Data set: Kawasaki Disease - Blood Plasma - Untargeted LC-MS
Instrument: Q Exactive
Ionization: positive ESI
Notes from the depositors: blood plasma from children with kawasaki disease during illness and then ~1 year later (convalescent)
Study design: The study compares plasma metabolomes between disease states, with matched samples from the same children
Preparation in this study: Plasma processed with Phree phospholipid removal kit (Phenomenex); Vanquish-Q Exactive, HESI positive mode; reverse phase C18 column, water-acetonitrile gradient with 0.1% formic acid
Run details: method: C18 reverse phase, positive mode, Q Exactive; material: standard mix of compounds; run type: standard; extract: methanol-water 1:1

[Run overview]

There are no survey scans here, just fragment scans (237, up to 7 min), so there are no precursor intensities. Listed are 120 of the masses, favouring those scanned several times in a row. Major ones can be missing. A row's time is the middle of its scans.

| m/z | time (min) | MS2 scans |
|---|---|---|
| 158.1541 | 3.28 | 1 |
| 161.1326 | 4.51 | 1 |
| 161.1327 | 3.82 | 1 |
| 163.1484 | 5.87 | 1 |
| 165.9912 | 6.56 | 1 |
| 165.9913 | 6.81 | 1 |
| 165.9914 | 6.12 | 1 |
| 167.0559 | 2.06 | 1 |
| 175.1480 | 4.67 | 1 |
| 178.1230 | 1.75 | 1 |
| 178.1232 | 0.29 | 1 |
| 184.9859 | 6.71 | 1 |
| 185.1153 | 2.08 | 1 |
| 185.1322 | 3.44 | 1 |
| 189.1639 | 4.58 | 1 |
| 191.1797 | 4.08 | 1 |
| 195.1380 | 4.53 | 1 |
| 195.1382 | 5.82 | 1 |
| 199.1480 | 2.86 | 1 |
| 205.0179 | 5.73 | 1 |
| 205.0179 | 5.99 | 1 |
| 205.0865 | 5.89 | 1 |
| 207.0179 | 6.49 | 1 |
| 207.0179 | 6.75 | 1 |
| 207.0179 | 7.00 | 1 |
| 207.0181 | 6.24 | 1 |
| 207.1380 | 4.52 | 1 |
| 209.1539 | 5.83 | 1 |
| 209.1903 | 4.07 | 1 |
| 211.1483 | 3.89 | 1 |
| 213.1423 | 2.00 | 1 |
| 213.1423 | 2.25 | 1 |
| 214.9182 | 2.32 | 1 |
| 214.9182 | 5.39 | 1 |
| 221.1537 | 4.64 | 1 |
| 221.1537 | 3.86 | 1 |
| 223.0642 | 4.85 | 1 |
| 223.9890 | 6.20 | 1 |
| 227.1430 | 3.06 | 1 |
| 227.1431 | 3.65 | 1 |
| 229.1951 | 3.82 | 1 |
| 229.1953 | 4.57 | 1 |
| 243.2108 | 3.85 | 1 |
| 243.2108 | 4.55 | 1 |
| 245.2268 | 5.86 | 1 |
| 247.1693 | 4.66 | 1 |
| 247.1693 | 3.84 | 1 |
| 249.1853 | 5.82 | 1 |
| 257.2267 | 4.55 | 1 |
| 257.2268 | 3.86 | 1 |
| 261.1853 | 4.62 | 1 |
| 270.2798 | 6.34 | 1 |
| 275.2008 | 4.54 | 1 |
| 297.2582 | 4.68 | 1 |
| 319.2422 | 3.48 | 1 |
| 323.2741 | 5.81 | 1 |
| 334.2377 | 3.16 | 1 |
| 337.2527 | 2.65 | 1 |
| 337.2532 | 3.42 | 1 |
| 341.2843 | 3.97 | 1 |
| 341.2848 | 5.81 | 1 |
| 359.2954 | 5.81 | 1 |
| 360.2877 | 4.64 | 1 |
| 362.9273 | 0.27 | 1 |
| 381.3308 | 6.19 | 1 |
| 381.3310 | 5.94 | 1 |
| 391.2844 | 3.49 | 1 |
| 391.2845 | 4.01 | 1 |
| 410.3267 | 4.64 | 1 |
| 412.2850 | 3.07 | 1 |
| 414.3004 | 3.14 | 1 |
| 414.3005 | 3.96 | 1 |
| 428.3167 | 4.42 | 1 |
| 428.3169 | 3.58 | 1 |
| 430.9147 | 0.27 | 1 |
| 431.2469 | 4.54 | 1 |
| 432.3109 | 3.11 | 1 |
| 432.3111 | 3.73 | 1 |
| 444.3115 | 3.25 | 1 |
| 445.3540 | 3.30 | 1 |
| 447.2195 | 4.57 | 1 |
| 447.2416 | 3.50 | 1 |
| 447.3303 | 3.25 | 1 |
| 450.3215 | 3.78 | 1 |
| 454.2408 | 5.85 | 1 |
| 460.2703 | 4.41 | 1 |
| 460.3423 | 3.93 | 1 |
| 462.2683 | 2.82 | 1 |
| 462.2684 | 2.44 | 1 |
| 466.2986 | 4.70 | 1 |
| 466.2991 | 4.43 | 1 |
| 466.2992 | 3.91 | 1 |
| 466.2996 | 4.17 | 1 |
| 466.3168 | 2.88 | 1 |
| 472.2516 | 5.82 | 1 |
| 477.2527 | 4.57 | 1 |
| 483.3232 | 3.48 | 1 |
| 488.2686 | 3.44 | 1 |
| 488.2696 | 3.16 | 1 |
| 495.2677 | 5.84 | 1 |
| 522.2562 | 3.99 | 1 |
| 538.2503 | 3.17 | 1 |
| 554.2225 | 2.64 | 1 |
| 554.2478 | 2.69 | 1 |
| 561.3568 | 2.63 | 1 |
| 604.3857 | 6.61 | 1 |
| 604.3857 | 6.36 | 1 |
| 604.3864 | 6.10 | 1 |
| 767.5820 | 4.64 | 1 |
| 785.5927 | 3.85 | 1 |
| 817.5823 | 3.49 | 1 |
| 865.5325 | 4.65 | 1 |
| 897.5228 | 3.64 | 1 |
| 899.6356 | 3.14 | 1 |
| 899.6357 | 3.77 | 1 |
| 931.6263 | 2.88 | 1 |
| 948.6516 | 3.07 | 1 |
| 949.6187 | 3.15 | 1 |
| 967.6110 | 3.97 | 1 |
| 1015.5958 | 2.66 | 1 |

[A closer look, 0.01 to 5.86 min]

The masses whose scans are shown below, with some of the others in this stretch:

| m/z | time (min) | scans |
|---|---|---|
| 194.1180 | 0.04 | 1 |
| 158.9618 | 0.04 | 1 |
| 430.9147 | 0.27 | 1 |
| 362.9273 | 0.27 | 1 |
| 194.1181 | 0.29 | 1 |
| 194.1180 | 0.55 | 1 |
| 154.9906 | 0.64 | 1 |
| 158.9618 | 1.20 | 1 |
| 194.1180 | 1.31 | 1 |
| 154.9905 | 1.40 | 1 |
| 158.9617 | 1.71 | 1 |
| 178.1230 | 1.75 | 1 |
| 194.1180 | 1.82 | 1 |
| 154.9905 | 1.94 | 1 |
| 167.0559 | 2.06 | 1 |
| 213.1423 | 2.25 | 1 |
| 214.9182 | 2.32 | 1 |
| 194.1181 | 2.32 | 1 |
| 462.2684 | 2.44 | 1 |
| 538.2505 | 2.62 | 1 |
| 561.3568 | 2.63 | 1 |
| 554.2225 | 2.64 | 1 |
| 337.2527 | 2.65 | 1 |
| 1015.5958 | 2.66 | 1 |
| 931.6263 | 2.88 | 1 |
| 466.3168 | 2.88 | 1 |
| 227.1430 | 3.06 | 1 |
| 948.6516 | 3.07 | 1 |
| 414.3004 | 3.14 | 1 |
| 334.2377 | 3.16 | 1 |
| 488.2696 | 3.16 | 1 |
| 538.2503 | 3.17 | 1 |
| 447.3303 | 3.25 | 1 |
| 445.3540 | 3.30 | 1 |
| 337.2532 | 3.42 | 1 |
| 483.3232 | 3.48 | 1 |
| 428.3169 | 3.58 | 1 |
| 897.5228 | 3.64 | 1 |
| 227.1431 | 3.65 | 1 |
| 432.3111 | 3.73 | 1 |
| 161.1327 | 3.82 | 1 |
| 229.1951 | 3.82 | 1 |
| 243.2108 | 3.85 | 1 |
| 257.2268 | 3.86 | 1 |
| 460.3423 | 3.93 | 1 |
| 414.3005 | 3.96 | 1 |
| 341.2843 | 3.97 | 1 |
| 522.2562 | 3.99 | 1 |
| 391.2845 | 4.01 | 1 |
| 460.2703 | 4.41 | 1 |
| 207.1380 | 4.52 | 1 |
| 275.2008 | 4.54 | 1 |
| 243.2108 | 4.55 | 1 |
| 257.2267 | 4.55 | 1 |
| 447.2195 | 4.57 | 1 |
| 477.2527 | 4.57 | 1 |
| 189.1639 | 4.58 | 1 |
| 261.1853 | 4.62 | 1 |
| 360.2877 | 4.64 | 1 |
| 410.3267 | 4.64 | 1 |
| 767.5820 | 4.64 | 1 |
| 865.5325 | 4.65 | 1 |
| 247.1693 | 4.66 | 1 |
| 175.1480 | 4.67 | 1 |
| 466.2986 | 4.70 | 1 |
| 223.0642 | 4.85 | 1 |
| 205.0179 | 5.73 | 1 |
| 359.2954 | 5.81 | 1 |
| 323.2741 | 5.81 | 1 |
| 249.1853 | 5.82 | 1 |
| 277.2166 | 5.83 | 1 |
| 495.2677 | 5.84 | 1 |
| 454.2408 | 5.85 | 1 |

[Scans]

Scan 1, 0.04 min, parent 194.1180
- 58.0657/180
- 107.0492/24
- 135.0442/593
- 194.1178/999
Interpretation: Tentatively (4-carboxyphenyl)methyl-trimethylazanium, C[N+](C)(C)Cc1ccc(C(=O)O)cc1 (C11H16NO2, [M]+). Confidence 0.58.
Peak formulas, by exact mass:
194.1178 C11H16NO2+ (precursor)
135.0442 C8H7O2+ (loss of C3H9N)
107.0492 C7H7O+ (loss of C4H9NO)
58.0657 C3H8N+ (loss of C8H8O2)
Candidates for C11H16NO2 [M]+, with the chance of each:
(4-carboxyphenyl)methyl-trimethylazanium, C[N+](C)(C)Cc1ccc(C(=O)O)cc1 (0.58)
(3-carboxyphenyl)methyl-trimethylazanium, C[N+](C)(C)Cc1cccc(C(=O)O)c1 (0.06)
something else (0.36)

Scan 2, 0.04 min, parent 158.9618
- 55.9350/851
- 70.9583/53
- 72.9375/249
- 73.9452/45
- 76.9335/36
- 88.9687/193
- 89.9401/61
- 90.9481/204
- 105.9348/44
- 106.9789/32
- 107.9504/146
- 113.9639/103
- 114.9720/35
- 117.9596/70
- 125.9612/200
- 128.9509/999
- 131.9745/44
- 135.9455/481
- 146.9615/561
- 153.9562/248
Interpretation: Likely salt cluster ion. Confidence 0.80.

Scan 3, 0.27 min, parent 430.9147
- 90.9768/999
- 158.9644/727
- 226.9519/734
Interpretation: Likely salt cluster ion. Confidence 0.84.

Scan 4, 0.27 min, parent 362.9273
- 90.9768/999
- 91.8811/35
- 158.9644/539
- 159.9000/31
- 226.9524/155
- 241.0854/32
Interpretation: Likely salt cluster ion. Confidence 0.94.

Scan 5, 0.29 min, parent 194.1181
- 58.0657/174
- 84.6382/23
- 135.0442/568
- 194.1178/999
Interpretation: Tentatively (4-carboxyphenyl)methyl-trimethylazanium, C[N+](C)(C)Cc1ccc(C(=O)O)cc1 (C11H16NO2, [M]+). Confidence 0.58.
Peak formulas, by exact mass:
194.1178 C11H16NO2+ (precursor)
135.0442 C8H7O2+ (loss of C3H9N)
58.0657 C3H8N+ (loss of C8H8O2)
Candidates for C11H16NO2 [M]+, with the chance of each:
(4-carboxyphenyl)methyl-trimethylazanium, C[N+](C)(C)Cc1ccc(C(=O)O)cc1 (0.58)
(3-carboxyphenyl)methyl-trimethylazanium, C[N+](C)(C)Cc1cccc(C(=O)O)c1 (0.06)
something else (0.36)

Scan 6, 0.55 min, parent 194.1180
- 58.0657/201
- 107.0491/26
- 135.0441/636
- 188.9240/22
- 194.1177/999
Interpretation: Tentatively (4-carboxyphenyl)methyl-trimethylazanium, C[N+](C)(C)Cc1ccc(C(=O)O)cc1 (C11H16NO2, [M]+). Confidence 0.58.
Peak formulas, by exact mass:
194.1177 C11H16NO2+ (precursor)
135.0441 C8H7O2+ (loss of C3H9N)
107.0491 C7H7O+ (loss of C4H9NO)
58.0657 C3H8N+ (loss of C8H8O2)
Candidates for C11H16NO2 [M]+, with the chance of each:
(4-carboxyphenyl)methyl-trimethylazanium, C[N+](C)(C)Cc1ccc(C(=O)O)cc1 (0.58)
(3-carboxyphenyl)methyl-trimethylazanium, C[N+](C)(C)Cc1cccc(C(=O)O)c1 (0.06)
something else (0.36)

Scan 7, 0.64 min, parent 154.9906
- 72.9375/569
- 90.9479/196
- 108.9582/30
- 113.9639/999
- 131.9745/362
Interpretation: Likely inorganic or metal-containing ion. Confidence 0.80.

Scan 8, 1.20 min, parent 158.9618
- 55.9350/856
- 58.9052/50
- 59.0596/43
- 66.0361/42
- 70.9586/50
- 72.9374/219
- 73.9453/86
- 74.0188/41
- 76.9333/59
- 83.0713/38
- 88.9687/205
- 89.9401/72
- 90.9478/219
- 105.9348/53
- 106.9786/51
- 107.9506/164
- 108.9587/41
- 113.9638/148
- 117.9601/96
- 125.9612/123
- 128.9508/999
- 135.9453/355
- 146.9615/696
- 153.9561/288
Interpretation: Likely salt cluster ion. Confidence 0.80.

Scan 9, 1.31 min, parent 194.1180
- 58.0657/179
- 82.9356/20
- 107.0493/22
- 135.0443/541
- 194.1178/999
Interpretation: Tentatively (4-carboxyphenyl)methyl-trimethylazanium, C[N+](C)(C)Cc1ccc(C(=O)O)cc1 (C11H16NO2, [M]+). Confidence 0.58.
Peak formulas, by exact mass:
194.1178 C11H16NO2+ (precursor)
135.0443 C8H7O2+ (loss of C3H9N)
107.0493 C7H7O+ (loss of C4H9NO)
58.0657 C3H8N+ (loss of C8H8O2)
Candidates for C11H16NO2 [M]+, with the chance of each:
(4-carboxyphenyl)methyl-trimethylazanium, C[N+](C)(C)Cc1ccc(C(=O)O)cc1 (0.58)
(3-carboxyphenyl)methyl-trimethylazanium, C[N+](C)(C)Cc1cccc(C(=O)O)c1 (0.06)
something else (0.36)

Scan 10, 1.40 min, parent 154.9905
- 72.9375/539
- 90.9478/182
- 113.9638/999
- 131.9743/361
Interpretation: Likely inorganic or metal-containing ion. Confidence 0.80.

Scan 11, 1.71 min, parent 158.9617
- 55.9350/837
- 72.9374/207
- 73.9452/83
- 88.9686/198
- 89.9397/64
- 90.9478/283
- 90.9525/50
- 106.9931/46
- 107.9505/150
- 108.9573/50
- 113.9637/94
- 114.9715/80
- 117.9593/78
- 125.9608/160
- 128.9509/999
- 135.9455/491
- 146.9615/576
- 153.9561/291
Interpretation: Likely salt cluster ion. Confidence 0.80.

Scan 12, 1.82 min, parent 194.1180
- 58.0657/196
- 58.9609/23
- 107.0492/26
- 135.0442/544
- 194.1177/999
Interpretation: Tentatively (4-carboxyphenyl)methyl-trimethylazanium, C[N+](C)(C)Cc1ccc(C(=O)O)cc1 (C11H16NO2, [M]+). Confidence 0.58.
Peak formulas, by exact mass:
194.1177 C11H16NO2+ (precursor)
135.0442 C8H7O2+ (loss of C3H9N)
107.0492 C7H7O+ (loss of C4H9NO)
58.0657 C3H8N+ (loss of C8H8O2)
Candidates for C11H16NO2 [M]+, with the chance of each:
(4-carboxyphenyl)methyl-trimethylazanium, C[N+](C)(C)Cc1ccc(C(=O)O)cc1 (0.58)
(3-carboxyphenyl)methyl-trimethylazanium, C[N+](C)(C)Cc1cccc(C(=O)O)c1 (0.06)
something else (0.36)

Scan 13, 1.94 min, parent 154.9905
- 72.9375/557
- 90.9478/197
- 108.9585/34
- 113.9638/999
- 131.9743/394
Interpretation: Likely inorganic or metal-containing ion. Confidence 0.80.

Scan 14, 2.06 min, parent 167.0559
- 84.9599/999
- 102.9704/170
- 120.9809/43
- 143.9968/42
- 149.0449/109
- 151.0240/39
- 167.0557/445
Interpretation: Neutral losses: H2O to 149.0449. Fragments with one fitting formula: 149.0449 C5H9O5+. No confident formula. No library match.

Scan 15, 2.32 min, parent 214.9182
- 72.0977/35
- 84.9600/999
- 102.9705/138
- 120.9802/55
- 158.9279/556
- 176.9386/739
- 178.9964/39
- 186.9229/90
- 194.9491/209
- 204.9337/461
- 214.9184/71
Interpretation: Likely inorganic or metal-containing ion. Confidence 0.80.

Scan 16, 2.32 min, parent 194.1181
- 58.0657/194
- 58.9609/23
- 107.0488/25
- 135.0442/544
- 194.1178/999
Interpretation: Tentatively (4-carboxyphenyl)methyl-trimethylazanium, C[N+](C)(C)Cc1ccc(C(=O)O)cc1 (C11H16NO2, [M]+). Confidence 0.58.
Peak formulas, by exact mass:
194.1178 C11H16NO2+ (precursor)
135.0442 C8H7O2+ (loss of C3H9N)
107.0488 C7H7O+ (loss of C4H9NO)
58.0657 C3H8N+ (loss of C8H8O2)
Candidates for C11H16NO2 [M]+, with the chance of each:
(4-carboxyphenyl)methyl-trimethylazanium, C[N+](C)(C)Cc1ccc(C(=O)O)cc1 (0.58)
(3-carboxyphenyl)methyl-trimethylazanium, C[N+](C)(C)Cc1cccc(C(=O)O)c1 (0.06)
something else (0.36)

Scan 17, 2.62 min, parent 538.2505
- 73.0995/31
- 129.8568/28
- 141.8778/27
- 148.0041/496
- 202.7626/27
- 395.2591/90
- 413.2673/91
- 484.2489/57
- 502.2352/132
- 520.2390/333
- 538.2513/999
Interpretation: Ion formula probably C30H34F2N3O4+. This scan alone may not settle the call.

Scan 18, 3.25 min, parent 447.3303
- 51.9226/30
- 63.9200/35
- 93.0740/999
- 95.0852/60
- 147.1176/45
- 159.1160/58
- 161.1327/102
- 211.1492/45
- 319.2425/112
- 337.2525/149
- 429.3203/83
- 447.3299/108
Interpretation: Fragments with one fitting formula: 161.1327 C12H17+, 95.0852 C7H11+. No confident formula. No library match.

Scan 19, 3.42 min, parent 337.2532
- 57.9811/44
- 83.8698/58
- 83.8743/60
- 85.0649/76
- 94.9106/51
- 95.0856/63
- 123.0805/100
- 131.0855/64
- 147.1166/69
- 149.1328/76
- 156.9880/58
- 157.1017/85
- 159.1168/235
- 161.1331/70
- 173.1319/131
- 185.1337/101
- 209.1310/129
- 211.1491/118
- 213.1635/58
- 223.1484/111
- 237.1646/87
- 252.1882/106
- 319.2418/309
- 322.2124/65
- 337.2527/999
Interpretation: Ion formula probably C24H33O+. Confidence 0.65.
Peak formulas, by exact mass:
337.2527 C24H33O+ (precursor)
319.2418 C24H31+ (loss of H2O)
252.1882 C19H24+•
237.1646 C18H21+ (loss of C6H12O)
223.1484 C17H19+ (loss of C7H14O)
213.1635 C16H21+ (loss of C8H12O)
211.1491 C16H19+ (loss of C8H14O)
185.1337 C14H17+ (loss of C10H16O)
173.1319 C13H17+ (loss of C11H16O)
161.1331 C12H17+ (loss of C12H16O)
159.1168 C12H15+ (loss of C12H18O)
157.1017 C12H13+ (loss of C12H20O)
149.1328 C11H17+ (loss of C13H16O)
131.0855 C10H11+
123.0805 C8H11O+
95.0856 C7H11+
85.0649 C5H9O+
Candidates for C24H32O [M+H]+, with the chance of each:
C=CC1CC2=CC(=O)CCC2C2CCC3(C)C(C=CC)C(=C)CC3C12 (0.18)
C=C1CC2C3CC4(CC4)C4=CC(=O)CCC4C3CCC2(C)C1C=CC (0.13)
something else (0.69)

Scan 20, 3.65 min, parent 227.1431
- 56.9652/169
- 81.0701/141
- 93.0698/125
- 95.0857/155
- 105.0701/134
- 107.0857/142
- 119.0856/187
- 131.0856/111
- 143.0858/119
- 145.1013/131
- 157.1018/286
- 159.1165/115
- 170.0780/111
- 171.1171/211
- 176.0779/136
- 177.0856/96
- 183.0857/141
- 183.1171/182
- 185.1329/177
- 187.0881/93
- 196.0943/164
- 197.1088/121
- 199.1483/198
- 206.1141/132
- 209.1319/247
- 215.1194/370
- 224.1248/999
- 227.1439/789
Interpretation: Composition C16H19O+; not identified further. Confidence 0.96.
Peak formulas, by exact mass:
227.1439 C16H19O+ (precursor)
209.1319 C16H17+ (loss of H2O)
199.1483 C15H19+ (loss of CO)
185.1329 C14H17+ (loss of C2H2O)
183.1171 C14H15+ (loss of C2H4O)
171.1171 C13H15+ (loss of C3H4O)
159.1165 C12H15+ (loss of C4H4O)
157.1018 C12H13+ (loss of C4H6O)
145.1013 C11H13+ (loss of C5H6O)
143.0858 C11H11+ (loss of C5H8O)
131.0856 C10H11+ (loss of C6H8O)
119.0856 C9H11+ (loss of C7H8O)
107.0857 C8H11+ (loss of C8H8O)
105.0701 C8H9+ (loss of C8H10O)
95.0857 C7H11+ (loss of C9H8O)
93.0698 C7H9+ (loss of C9H10O)
81.0701 C6H9+ (loss of C10H10O)

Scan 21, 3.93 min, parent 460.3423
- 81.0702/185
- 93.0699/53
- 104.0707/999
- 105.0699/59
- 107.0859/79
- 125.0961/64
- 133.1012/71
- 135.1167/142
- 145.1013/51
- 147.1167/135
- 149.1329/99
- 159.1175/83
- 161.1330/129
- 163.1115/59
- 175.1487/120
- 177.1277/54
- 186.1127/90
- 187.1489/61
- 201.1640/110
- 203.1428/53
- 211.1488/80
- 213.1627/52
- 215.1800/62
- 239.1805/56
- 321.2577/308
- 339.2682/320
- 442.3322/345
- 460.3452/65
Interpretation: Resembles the [M+H-H2O]+ spectrum of Ser-HDCA (CC(CCC(=O)NC(CO)C(=O)O)C1CCC2C3CC(O)C4CC(O)CCC4(C)C3CCC12C, m/z 462.3214); the precursor differs by +CH2 -O. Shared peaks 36, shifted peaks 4. That gives C28H46NO4+.
Peak formulas, by exact mass:
460.3452 C28H46NO4+ (precursor)
442.3322 C28H44NO3+ (loss of H2O)
339.2682 C24H35O+ (loss of C4H11NO3)
239.1805 C18H23+
215.1800 C16H23+
211.1488 C16H19+
203.1428 C14H19O+
201.1640 C15H21+
187.1489 C14H19+
186.1127 C9H16NO3+
177.1277 C12H17O+
175.1487 C13H19+
163.1115 C11H15O+
161.1330 C12H17+
159.1175 C12H15+
149.1329 C11H17+
145.1013 C11H13+
125.0961 C8H13O+
107.0859 C8H11+
105.0699 C8H9+
104.0707 C4H10NO2+
93.0699 C7H9+
81.0702 C6H9+

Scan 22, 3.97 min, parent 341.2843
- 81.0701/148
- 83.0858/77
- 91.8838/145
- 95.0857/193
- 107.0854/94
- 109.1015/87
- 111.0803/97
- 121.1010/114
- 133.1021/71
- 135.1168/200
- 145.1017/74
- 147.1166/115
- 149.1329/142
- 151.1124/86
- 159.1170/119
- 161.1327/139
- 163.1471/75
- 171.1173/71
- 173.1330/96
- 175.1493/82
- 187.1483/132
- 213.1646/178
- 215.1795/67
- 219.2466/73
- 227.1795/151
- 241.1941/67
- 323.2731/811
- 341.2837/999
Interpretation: Composition C24H37O+; not identified further. Confidence 1.00. Likely class: Steroids and steroid derivatives.
Peak formulas, by exact mass:
341.2837 C24H37O+ (precursor)
323.2731 C24H35+ (loss of H2O)
227.1795 C17H23+ (loss of C7H14O)
215.1795 C16H23+ (loss of C8H14O)
213.1646 C16H21+ (loss of C8H16O)
187.1483 C14H19+ (loss of C10H18O)
175.1493 C13H19+ (loss of C11H18O)
173.1330 C13H17+ (loss of C11H20O)
171.1173 C13H15+ (loss of C11H22O)
161.1327 C12H17+ (loss of C12H20O)
159.1170 C12H15+ (loss of C12H22O)
151.1124 C10H15O+ (loss of C14H22)
149.1329 C11H17+ (loss of C13H20O)
145.1017 C11H13+ (loss of C13H24O)
111.0803 C7H11O+
109.1015 C8H13+
107.0854 C8H11+
95.0857 C7H11+
83.0858 C6H11+
81.0701 C6H9+

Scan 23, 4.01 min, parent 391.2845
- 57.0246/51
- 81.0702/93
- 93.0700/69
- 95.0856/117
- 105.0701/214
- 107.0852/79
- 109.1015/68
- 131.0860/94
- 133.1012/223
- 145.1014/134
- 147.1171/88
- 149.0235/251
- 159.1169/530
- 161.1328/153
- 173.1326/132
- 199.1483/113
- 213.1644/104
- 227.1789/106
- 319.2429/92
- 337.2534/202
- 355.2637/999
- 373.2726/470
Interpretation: Likely cholic acid, CC(CCC(=O)O)C1CCC2C3C(O)CC4CC(O)CCC4(C)C3CC(O)C12C or a close isomer (C24H40O5, [M+H-H2O]+). Confidence 0.81. Likely class: Steroids and steroid derivatives.
Peak formulas, by exact mass:
355.2637 C24H35O2+ (loss of 2 H2O)
337.2534 C24H33O+ (loss of 3 H2O)
319.2429 C24H31+
227.1789 C17H23+ (loss of C7H16O4)
213.1644 C16H21+ (loss of C8H18O4)
199.1483 C15H19+ (loss of C9H20O4)
173.1326 C13H17+
161.1328 C12H17+
159.1169 C12H15+
149.0235 C8H5O3+
145.1014 C11H13+
131.0860 C10H11+
109.1015 C8H13+
107.0852 C8H11+
105.0701 C8H9+
95.0856 C7H11+
93.0700 C7H9+
81.0702 C6H9+
Candidates, with the chance of each:
cholic acid, CC(CCC(=O)O)C1CCC2C3C(O)CC4CC(O)CCC4(C)C3CC(O)C12C as [M+H-H2O]+ (0.45)
3beta-Hydroxy-11-oxo-5beta-cholan-24-oic Acid, CC(CCC(=O)O)C1CCC2C3CCC4CC(O)CCC4(C)C3C(=O)CC12C as [M+H]+ (0.05)
3alpha,12beta-Dihydroxy-5beta-chol-9(11)-en-24-oic Acid, CC(CCC(=O)O)C1CCC2C3CCC4CC(O)CCC4(C)C3=CC(O)C12C as [M+H]+ (0.05)
something else (0.45)

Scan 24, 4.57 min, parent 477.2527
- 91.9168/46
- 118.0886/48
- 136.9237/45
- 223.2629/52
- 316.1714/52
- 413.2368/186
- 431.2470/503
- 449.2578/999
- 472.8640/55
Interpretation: Neutral losses: CO to 449.2578, CH2O2 to 431.2470, CH2O2 + H2O to 413.2368. Candidate ion formulas, none certain: C23H41O8S+, score 0.08. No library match.

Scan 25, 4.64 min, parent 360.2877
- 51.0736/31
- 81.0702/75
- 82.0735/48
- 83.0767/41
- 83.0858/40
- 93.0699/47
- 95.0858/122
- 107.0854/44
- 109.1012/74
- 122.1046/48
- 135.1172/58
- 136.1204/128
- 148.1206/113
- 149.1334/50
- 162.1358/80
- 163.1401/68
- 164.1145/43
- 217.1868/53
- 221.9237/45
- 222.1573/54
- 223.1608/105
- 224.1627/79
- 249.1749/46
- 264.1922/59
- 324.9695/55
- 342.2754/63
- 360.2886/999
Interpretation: Fragments with one fitting formula: 109.1012 C8H13+, 107.0854 C8H11+, 95.0858 C7H11+, 93.0699 C7H9+, 83.0858 C6H11+, 81.0702 C6H9+. No confident formula. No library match.

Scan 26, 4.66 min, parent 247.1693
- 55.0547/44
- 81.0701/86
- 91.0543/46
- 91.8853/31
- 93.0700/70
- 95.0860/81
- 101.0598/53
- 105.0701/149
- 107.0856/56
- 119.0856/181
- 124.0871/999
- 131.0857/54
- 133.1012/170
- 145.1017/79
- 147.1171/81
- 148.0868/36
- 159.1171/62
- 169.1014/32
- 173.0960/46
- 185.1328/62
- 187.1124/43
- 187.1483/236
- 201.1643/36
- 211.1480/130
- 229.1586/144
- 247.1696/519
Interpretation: Composition C16H23O2+; not identified further. Confidence 1.00.
Peak formulas, by exact mass:
247.1696 C16H23O2+ (precursor)
229.1586 C16H21O+ (loss of H2O)
211.1480 C16H19+ (loss of 2 H2O)
187.1483 C14H19+ (loss of C2H4O2)
187.1124 C13H15O+ (loss of C3H8O)
185.1328 C14H17+ (loss of C2H6O2)
173.0960 C12H13O+ (loss of C4H10O)
159.1171 C12H15+ (loss of C4H8O2)
145.1017 C11H13+ (loss of C5H10O2)
131.0857 C10H11+ (loss of C6H12O2)
119.0856 C9H11+ (loss of C7H12O2)
107.0856 C8H11+ (loss of C8H12O2)
105.0701 C8H9+ (loss of C8H14O2)
101.0598 C5H9O2+ (loss of C11H14)
95.0860 C7H11+ (loss of C9H12O2)
93.0700 C7H9+ (loss of C9H14O2)
91.0543 C7H7+ (loss of C9H16O2)
81.0701 C6H9+ (loss of C10H14O2)
55.0547 C4H7+ (loss of C12H16O2)

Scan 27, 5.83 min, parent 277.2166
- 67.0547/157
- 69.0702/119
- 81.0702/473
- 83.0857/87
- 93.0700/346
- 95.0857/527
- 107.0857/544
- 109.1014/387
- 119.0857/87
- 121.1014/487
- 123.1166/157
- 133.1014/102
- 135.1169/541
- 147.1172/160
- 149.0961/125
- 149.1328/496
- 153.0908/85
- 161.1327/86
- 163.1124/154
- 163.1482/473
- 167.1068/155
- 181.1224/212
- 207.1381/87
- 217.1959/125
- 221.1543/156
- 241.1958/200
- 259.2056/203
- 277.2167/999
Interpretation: Composition C18H29O2+; not identified further. Confidence 0.98. Likely class: Fatty Acyls. This scan alone may not settle the call.
Peak formulas, by exact mass:
277.2167 C18H29O2+ (precursor)
259.2056 C18H27O+ (loss of H2O)
241.1958 C18H25+ (loss of 2 H2O)
221.1543 C14H21O2+ (loss of C4H8)
217.1959 C16H25+ (loss of C2H4O2)
207.1381 C13H19O2+ (loss of C5H10)
181.1224 C11H17O2+ (loss of C7H12)
167.1068 C10H15O2+ (loss of C8H14)
163.1482 C12H19+ (loss of C6H10O2)
163.1124 C11H15O+ (loss of C7H14O)
161.1327 C12H17+ (loss of C6H12O2)
153.0908 C9H13O2+ (loss of C9H16)
149.1328 C11H17+ (loss of C7H12O2)
149.0961 C10H13O+ (loss of C8H16O)
123.1166 C9H15+ (loss of C9H14O2)
119.0857 C9H11+ (loss of C9H18O2)
109.1014 C8H13+ (loss of C10H16O2)
107.0857 C8H11+ (loss of C10H18O2)
95.0857 C7H11+ (loss of C11H18O2)
93.0700 C7H9+ (loss of C11H20O2)
83.0857 C6H11+ (loss of C12H18O2)
81.0702 C6H9+ (loss of C12H20O2)
69.0702 C5H9+
67.0547 C5H7+

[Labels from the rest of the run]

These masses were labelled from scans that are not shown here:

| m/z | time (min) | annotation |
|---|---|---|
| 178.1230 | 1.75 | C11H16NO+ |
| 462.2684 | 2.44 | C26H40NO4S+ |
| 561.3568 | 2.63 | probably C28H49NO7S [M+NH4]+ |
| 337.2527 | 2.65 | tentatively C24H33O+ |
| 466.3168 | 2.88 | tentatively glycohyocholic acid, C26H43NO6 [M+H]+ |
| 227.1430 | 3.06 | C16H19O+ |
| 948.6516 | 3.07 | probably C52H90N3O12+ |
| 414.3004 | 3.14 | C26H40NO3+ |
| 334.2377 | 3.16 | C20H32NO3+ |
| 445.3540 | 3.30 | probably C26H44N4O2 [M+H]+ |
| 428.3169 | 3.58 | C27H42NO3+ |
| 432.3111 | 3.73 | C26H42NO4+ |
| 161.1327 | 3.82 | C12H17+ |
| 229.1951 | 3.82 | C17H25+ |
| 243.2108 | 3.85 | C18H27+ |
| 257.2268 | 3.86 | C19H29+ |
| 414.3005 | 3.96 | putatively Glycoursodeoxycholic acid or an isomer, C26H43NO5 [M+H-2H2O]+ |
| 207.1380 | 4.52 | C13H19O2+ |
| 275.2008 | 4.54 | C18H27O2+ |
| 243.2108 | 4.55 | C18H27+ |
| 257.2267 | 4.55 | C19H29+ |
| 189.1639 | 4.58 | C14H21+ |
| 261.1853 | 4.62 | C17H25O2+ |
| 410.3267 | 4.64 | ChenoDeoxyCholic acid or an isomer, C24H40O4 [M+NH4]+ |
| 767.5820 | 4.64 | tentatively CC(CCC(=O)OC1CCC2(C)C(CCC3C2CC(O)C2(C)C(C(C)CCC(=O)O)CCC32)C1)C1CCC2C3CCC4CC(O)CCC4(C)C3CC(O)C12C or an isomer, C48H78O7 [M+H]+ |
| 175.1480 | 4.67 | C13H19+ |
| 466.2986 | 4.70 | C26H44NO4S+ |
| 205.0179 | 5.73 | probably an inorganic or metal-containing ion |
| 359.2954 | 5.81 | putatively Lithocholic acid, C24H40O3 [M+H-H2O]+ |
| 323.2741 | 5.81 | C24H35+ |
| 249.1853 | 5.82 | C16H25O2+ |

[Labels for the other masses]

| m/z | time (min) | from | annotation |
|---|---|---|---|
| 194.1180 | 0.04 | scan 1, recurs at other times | tentatively (4-carboxyphenyl)methyl-trimethylazanium, C11H16NO2 [M]+, usually a lab contaminant (perhaps background, or a peak's tail) |
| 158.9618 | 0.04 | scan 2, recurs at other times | probably a salt cluster ion (perhaps background, or a peak's tail) |
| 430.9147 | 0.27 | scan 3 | probably a salt cluster ion |
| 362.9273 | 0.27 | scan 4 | probably a salt cluster ion |
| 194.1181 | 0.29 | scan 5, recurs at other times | tentatively (4-carboxyphenyl)methyl-trimethylazanium, C11H16NO2 [M]+, usually a lab contaminant (perhaps background, or a peak's tail) |
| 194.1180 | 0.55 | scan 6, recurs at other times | tentatively (4-carboxyphenyl)methyl-trimethylazanium, C11H16NO2 [M]+, usually a lab contaminant (perhaps background, or a peak's tail) |
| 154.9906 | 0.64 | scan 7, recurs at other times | probably an inorganic or metal-containing ion (perhaps background, or a peak's tail) |
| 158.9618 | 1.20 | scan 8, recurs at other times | probably a salt cluster ion (perhaps background, or a peak's tail) |
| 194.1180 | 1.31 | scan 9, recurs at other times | tentatively (4-carboxyphenyl)methyl-trimethylazanium, C11H16NO2 [M]+, usually a lab contaminant (perhaps background, or a peak's tail) |
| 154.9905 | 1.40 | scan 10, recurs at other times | probably an inorganic or metal-containing ion (perhaps background, or a peak's tail) |
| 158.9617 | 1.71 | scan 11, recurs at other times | probably a salt cluster ion (perhaps background, or a peak's tail) |
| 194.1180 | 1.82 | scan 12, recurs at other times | tentatively (4-carboxyphenyl)methyl-trimethylazanium, C11H16NO2 [M]+, usually a lab contaminant (perhaps background, or a peak's tail) |
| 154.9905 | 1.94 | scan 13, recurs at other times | probably an inorganic or metal-containing ion (perhaps background, or a peak's tail) |
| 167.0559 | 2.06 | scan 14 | unassigned |
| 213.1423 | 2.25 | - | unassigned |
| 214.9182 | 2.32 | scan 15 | probably an inorganic or metal-containing ion |
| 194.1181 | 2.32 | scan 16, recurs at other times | tentatively (4-carboxyphenyl)methyl-trimethylazanium, C11H16NO2 [M]+, usually a lab contaminant (perhaps background, or a peak's tail) |
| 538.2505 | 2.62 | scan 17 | tentatively C30H34F2N3O4+ |
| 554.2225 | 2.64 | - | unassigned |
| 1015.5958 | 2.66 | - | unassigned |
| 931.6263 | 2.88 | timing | probably [2M+H]+ of the molecule that gives 466.3168 (tentatively glycohyocholic acid) |
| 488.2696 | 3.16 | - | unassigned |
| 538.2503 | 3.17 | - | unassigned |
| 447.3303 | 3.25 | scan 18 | unassigned |
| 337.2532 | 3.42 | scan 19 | tentatively C24H33O+ |
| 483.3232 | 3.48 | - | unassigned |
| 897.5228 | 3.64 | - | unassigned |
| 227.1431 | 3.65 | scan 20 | C16H19O+ |
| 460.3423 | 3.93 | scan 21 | C28H46NO4+ |
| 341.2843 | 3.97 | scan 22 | C24H37O+ |
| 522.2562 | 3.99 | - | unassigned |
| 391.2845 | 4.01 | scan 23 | likely cholic acid or an isomer, C24H40O5 [M+H-H2O]+ |
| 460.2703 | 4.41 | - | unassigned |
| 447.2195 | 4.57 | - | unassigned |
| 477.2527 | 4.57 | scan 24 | unassigned |
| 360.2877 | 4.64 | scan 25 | unassigned |
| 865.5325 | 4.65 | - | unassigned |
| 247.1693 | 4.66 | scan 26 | C16H23O2+ |
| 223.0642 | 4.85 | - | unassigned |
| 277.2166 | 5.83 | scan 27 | probably C18H29O2+ |
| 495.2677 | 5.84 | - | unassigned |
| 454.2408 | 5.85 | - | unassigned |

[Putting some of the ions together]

- At 2.88 min, 2 masses probably come from one molecule, tentatively glycohyocholic acid (C26H43NO6): 466.3168 [M+H]+ and 931.6263 [2M+H]+.